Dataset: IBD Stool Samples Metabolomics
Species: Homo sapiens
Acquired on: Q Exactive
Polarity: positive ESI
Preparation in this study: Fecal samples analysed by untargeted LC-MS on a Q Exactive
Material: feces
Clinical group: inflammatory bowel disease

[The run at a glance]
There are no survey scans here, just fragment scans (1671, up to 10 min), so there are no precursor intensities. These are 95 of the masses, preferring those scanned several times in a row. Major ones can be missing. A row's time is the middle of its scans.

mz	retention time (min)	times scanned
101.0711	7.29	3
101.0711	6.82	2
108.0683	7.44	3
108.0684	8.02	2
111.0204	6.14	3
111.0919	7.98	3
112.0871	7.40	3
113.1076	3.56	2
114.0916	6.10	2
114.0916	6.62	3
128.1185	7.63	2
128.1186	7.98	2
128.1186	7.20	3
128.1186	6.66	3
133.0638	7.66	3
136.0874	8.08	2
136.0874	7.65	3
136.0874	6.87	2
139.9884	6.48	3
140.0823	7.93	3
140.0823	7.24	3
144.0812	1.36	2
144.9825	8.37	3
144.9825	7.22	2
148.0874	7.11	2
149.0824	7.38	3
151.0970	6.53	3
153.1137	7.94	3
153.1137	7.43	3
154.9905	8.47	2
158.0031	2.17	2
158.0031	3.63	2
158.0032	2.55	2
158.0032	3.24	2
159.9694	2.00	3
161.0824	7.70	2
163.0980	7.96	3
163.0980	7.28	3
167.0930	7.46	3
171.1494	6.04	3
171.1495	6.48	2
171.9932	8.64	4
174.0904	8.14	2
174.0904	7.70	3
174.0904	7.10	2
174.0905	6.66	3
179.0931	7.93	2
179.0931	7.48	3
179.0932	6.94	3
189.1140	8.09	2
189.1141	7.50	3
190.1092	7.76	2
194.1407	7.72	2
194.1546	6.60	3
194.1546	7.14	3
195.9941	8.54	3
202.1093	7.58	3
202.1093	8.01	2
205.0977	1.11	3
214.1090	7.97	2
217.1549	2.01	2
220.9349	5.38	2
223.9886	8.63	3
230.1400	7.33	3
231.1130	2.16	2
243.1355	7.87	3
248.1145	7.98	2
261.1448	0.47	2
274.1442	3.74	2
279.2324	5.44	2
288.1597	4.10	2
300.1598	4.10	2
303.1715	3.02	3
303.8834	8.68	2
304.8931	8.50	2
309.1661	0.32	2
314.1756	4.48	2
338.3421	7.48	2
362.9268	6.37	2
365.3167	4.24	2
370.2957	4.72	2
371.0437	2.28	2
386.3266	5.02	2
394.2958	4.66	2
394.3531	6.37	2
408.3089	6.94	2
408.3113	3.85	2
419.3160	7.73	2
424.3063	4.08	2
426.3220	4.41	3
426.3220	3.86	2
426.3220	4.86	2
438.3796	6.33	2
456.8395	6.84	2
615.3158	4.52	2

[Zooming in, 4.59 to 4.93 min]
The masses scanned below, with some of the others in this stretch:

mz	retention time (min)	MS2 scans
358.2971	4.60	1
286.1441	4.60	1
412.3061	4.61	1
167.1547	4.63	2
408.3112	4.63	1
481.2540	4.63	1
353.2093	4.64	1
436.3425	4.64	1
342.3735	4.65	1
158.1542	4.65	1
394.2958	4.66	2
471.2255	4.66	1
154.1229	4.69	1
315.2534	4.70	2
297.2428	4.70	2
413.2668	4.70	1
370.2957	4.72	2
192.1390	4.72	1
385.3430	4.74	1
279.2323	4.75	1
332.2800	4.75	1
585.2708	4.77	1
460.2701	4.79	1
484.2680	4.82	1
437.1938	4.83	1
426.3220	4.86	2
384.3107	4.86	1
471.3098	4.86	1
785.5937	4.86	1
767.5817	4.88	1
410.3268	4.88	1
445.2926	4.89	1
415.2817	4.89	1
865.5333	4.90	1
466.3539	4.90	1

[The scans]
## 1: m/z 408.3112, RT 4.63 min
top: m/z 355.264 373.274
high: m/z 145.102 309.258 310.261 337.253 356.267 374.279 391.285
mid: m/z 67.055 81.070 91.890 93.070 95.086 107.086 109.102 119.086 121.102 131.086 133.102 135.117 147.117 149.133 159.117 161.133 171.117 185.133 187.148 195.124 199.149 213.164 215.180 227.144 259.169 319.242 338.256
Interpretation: Peaks explained: 373.274 C24H37O3+, 355.264 C24H35O2+. Tentative: 12-Ketolithocholic acid (C24H38O4, [M+NH4]+), CC(CCC(=O)O)C1CCC2C3CCC4CC(O)CCC4(C)C3CC(=O)C12C, or a close isomer.

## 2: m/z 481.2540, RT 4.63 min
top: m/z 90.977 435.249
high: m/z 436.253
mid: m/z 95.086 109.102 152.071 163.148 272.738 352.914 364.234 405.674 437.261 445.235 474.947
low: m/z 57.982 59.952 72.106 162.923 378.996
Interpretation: Losses from the precursor: CH2O2 to 435.249. Low-mass fragments fit 109.102 C8H13+, 95.086 C7H11+.

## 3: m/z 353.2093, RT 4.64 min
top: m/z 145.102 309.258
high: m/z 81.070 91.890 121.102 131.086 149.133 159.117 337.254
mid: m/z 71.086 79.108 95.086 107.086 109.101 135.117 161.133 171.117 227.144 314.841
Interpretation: Ion C18H34KO4+, likely [M+K]+ of C18H34O4; structure open. This ion alone may not settle the call.

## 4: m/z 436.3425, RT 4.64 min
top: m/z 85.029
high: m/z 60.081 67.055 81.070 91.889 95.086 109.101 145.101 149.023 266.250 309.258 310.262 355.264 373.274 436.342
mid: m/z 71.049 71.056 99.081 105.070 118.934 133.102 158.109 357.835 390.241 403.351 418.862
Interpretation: Ion formula probably C26H46NO4+. This scan alone may not settle the call.

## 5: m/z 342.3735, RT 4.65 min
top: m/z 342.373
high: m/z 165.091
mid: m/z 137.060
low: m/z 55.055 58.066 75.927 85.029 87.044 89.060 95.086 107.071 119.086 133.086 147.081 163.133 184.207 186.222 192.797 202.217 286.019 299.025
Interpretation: Ion formula probably C22H48NO+. This spectrum alone may not be enough to confirm it.

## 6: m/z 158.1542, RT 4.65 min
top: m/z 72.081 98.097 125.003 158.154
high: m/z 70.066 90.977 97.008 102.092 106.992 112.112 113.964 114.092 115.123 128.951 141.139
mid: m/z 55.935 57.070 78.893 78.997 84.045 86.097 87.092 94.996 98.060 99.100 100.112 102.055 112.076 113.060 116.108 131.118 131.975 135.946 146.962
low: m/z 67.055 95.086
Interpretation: Assigned product ions: 98.097 C6H12N+, 72.081 C4H10N+. Ion formula probably C9H20NO+.

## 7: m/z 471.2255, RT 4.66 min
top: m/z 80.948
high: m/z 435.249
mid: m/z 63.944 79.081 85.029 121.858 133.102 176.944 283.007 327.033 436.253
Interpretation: Losses from the precursor: HCl to 435.249. Low-mass fragments fit 133.102 C10H13+, 85.029 C4H5O2+.

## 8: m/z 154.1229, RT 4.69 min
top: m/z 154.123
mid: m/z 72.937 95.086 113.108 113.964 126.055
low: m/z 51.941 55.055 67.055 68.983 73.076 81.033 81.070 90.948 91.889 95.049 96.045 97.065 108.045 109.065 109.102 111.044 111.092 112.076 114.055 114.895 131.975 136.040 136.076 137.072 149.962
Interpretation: Assigned product ions: 112.076 C6H10NO+, 109.102 C8H13+, 97.065 C6H9O+, 95.086 C7H11+, 95.049 C6H7O+, 81.070 C6H9+. Ion formula probably C9H16NO+.

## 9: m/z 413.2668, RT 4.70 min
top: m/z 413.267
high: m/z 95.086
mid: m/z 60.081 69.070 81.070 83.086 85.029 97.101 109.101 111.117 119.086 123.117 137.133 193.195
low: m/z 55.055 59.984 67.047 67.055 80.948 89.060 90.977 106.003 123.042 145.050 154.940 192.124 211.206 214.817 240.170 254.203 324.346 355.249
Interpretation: Elutes with scan 1, and together they fit one molecule, C24H38O4, as [M+NH4]+ there and [M+Na]+ here. That would make the ion C24H38NaO4+.

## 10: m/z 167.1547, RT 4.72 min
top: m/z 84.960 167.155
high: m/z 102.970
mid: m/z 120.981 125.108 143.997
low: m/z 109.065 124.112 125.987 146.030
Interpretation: Ion formula probably C10H19N2+. This spectrum alone may not be enough to confirm it. Much of the strong signal is not assigned to this ion.

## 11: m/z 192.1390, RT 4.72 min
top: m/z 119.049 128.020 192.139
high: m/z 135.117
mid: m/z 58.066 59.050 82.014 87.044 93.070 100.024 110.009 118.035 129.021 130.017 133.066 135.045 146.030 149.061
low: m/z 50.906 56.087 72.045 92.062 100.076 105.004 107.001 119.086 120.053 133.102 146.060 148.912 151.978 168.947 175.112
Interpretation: Ion formula probably C12H18NO+. Much of the strong signal is not assigned to this ion.

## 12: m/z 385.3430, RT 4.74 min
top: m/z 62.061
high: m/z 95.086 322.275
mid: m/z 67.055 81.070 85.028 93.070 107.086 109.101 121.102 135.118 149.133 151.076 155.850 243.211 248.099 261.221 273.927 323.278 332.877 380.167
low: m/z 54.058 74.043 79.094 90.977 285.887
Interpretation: Ion formula C22H45N2O3+; adduct and structure open. This scan alone may not settle the call.

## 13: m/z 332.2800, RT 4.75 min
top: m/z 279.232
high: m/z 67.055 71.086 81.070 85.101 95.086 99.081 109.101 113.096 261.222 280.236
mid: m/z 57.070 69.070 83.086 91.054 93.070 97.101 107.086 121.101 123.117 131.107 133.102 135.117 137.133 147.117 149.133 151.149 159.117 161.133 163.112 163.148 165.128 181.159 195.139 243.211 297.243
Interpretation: Fragments: 279.232 C18H31O2+, 113.096 C7H13O+, 95.086 C7H11+, 81.070 C6H9+. Ion C18H38NO4+, likely [M+NH4]+ of C18H34O4; structure open.

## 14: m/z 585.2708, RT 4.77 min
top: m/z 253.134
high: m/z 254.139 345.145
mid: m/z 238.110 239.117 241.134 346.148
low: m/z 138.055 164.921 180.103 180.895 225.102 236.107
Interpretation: Fragments: 345.145 C18H21N2O5+, 253.134 C16H17N2O+, 241.134 C15H17N2O+. Ion C33H37N4O6+, likely [M+H]+ of C33H36N4O6; structure open.
Ranked candidates for C33H36N4O6 [M+H]+:
- 0.14 C=CC1=C(C)C(=Cc2[nH]c(Cc3[nH]c(C=C4NC(=O)C(C)=C4CCC(=O)O)c(CCC(=O)O)c3C)c(C)c2C=C)NC1=O
- 0.07 C=CC1=C(C)C(=O)NC1=Cc1[nH]c(Cc2[nH]c(C=C3NC(=O)C(C)=C3CCC(=O)O)c(CCC(=O)O)c2C)c(C=C)c1C
- 0.04 C=C=c1c(C)c(O)[nH]c1=Cc1[nH]c(Cc2[nH]c(C=c3[nH]c(O)c(C)c3=CCC(=O)O)c(CCC(=O)O)c2C)c(C)c1C=C
- 0.75 not listed

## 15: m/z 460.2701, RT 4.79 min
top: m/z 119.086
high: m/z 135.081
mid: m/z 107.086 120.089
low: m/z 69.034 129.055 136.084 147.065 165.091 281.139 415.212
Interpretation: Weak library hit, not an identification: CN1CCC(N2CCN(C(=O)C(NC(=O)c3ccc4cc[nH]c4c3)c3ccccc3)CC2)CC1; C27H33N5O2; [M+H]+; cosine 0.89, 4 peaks. Candidate ion formulas, none certain: C26H38NO6+ 0.88. If C26H38NO6+: peaks explained: 135.081 C9H11O+, 119.086 C9H11+, 107.086 C8H11+.

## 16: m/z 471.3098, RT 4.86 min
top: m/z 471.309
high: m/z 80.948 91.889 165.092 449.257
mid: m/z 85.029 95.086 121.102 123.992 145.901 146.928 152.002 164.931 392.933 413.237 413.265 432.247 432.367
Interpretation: Ion formula probably C27H44NaO5+. This scan alone may not settle the call.

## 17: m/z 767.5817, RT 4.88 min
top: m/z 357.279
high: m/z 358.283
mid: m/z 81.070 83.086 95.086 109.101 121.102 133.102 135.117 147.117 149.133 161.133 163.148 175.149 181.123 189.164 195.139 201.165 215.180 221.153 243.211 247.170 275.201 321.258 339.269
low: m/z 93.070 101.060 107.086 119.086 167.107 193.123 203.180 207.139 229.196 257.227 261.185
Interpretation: Assigned product ions: 357.279 C24H37O2+, 161.133 C12H17+, 135.117 C10H15+. Ion formula probably C48H79O7+.

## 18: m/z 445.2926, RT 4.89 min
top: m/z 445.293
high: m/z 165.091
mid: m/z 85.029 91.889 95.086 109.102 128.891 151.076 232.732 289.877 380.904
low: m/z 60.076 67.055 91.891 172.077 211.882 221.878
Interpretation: Ion formula probably C25H42NaO5+. This ion alone may not settle the call.

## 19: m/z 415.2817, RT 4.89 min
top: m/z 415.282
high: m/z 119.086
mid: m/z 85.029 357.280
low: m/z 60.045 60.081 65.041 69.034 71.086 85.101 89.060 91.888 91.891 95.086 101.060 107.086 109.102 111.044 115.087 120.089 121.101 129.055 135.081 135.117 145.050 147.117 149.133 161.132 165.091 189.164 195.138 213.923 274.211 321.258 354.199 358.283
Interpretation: Ion C24H40NaO4+, likely [M+Na]+ of C24H40O4; structure open. This scan alone may not settle the call.
Ranked candidates for C24H40O4 [M+Na]+:
- 0.17 Deoxycholic acid, CC(CCC(=O)O)C1CCC2C3CCC4CC(O)CCC4(C)C3CC(O)C12C
- 0.08 Hyodeoxycholic acid, CC(CCC(=O)O)C1CCC2C3CC(O)C4CC(O)CCC4(C)C3CCC12C
- 0.08 CC(CCC(=O)O)C1CCC2C3CCC4CC(O)CCC4(C)C3C(O)CC12C
- 0.07 11beta,12beta-Dihydroxy-5beta-cholan-24-oic Acid, CC(CCC(=O)O)C1CCC2C3CCC4CCCCC4(C)C3C(O)C(O)C12C
- 0.06 ChenoDeoxyCholic acid, CC(CCC(=O)O)C1CCC2C3C(O)CC4CC(O)CCC4(C)C3CCC12C
- 0.54 not listed

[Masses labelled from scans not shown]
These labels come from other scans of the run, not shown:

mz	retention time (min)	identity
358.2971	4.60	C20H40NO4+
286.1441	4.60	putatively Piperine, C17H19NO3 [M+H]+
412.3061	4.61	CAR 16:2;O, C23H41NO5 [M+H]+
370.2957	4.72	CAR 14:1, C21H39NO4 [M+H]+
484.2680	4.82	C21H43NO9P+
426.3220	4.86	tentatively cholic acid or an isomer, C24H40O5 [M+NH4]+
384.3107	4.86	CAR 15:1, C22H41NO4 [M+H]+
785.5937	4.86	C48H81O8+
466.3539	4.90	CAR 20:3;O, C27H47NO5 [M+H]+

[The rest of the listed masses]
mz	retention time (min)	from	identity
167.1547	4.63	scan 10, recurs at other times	tentatively C10H19N2+ (the spectrum may be mixed) (perhaps background, or a peak's tail)
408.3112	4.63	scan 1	tentatively 12-Ketolithocholic acid or an isomer, C24H38O4 [M+NH4]+
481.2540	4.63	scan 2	unknown
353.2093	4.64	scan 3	probably C18H34O4 [M+K]+
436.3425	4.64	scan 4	tentatively C26H46NO4+
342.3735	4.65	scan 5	tentatively C22H48NO+
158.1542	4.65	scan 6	tentatively C9H20NO+
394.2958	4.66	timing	probably [M+H-H2O]+ of the molecule that gives 412.3061 (CAR 16:2;O)
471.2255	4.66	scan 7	unknown
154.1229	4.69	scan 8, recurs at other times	tentatively C9H16NO+ (perhaps background, or a peak's tail)
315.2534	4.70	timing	probably [M+H]+ of the molecule that gives 332.2800 (C18H34O4)
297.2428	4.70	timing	probably [M+H-H2O]+ of the molecule that gives 332.2800 (C18H34O4)
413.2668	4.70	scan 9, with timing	probably [M+Na]+ of the molecule that gives 408.3112 (tentatively 12-Ketolithocholic acid or an isomer)
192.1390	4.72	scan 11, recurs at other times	tentatively C12H18NO+ (the spectrum may be mixed) (perhaps background, or a peak's tail)
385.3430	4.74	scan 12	probably C22H45N2O3+
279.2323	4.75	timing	probably [M+H-2H2O]+ of the molecule that gives 332.2800 (C18H34O4)
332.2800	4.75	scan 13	probably C18H34O4 [M+NH4]+
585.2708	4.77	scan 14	probably C33H36N4O6 [M+H]+
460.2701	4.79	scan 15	unknown
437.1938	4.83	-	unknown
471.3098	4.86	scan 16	tentatively C27H44NaO5+
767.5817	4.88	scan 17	tentatively C48H79O7+
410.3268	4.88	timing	probably [M+NH4]+ of the molecule that gives 415.2817 (C24H40O4)
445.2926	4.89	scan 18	tentatively C25H42NaO5+
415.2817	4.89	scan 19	probably C24H40O4 [M+Na]+
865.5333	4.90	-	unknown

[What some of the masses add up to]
- At 4.61 min, 2 masses probably come from one molecule, CAR 16:2;O (C23H41NO5): 412.3061 [M+H]+ and 394.2958 [M+H-H2O]+.
- At 4.63 min, 2 masses probably come from one molecule, tentatively 12-Ketolithocholic acid or an isomer (C24H38O4): 408.3112 [M+NH4]+ and 413.2668 [M+Na]+.
- At 4.75 min, 4 masses probably come from one molecule, C18H34O4: 332.2800 [M+NH4]+, 315.2534 [M+H]+, 297.2428 [M+H-H2O]+ and 279.2323 [M+H-2H2O]+.
- At 4.89 min, 2 masses probably come from one molecule, C24H40O4: 415.2817 [M+Na]+ and 410.3268 [M+NH4]+.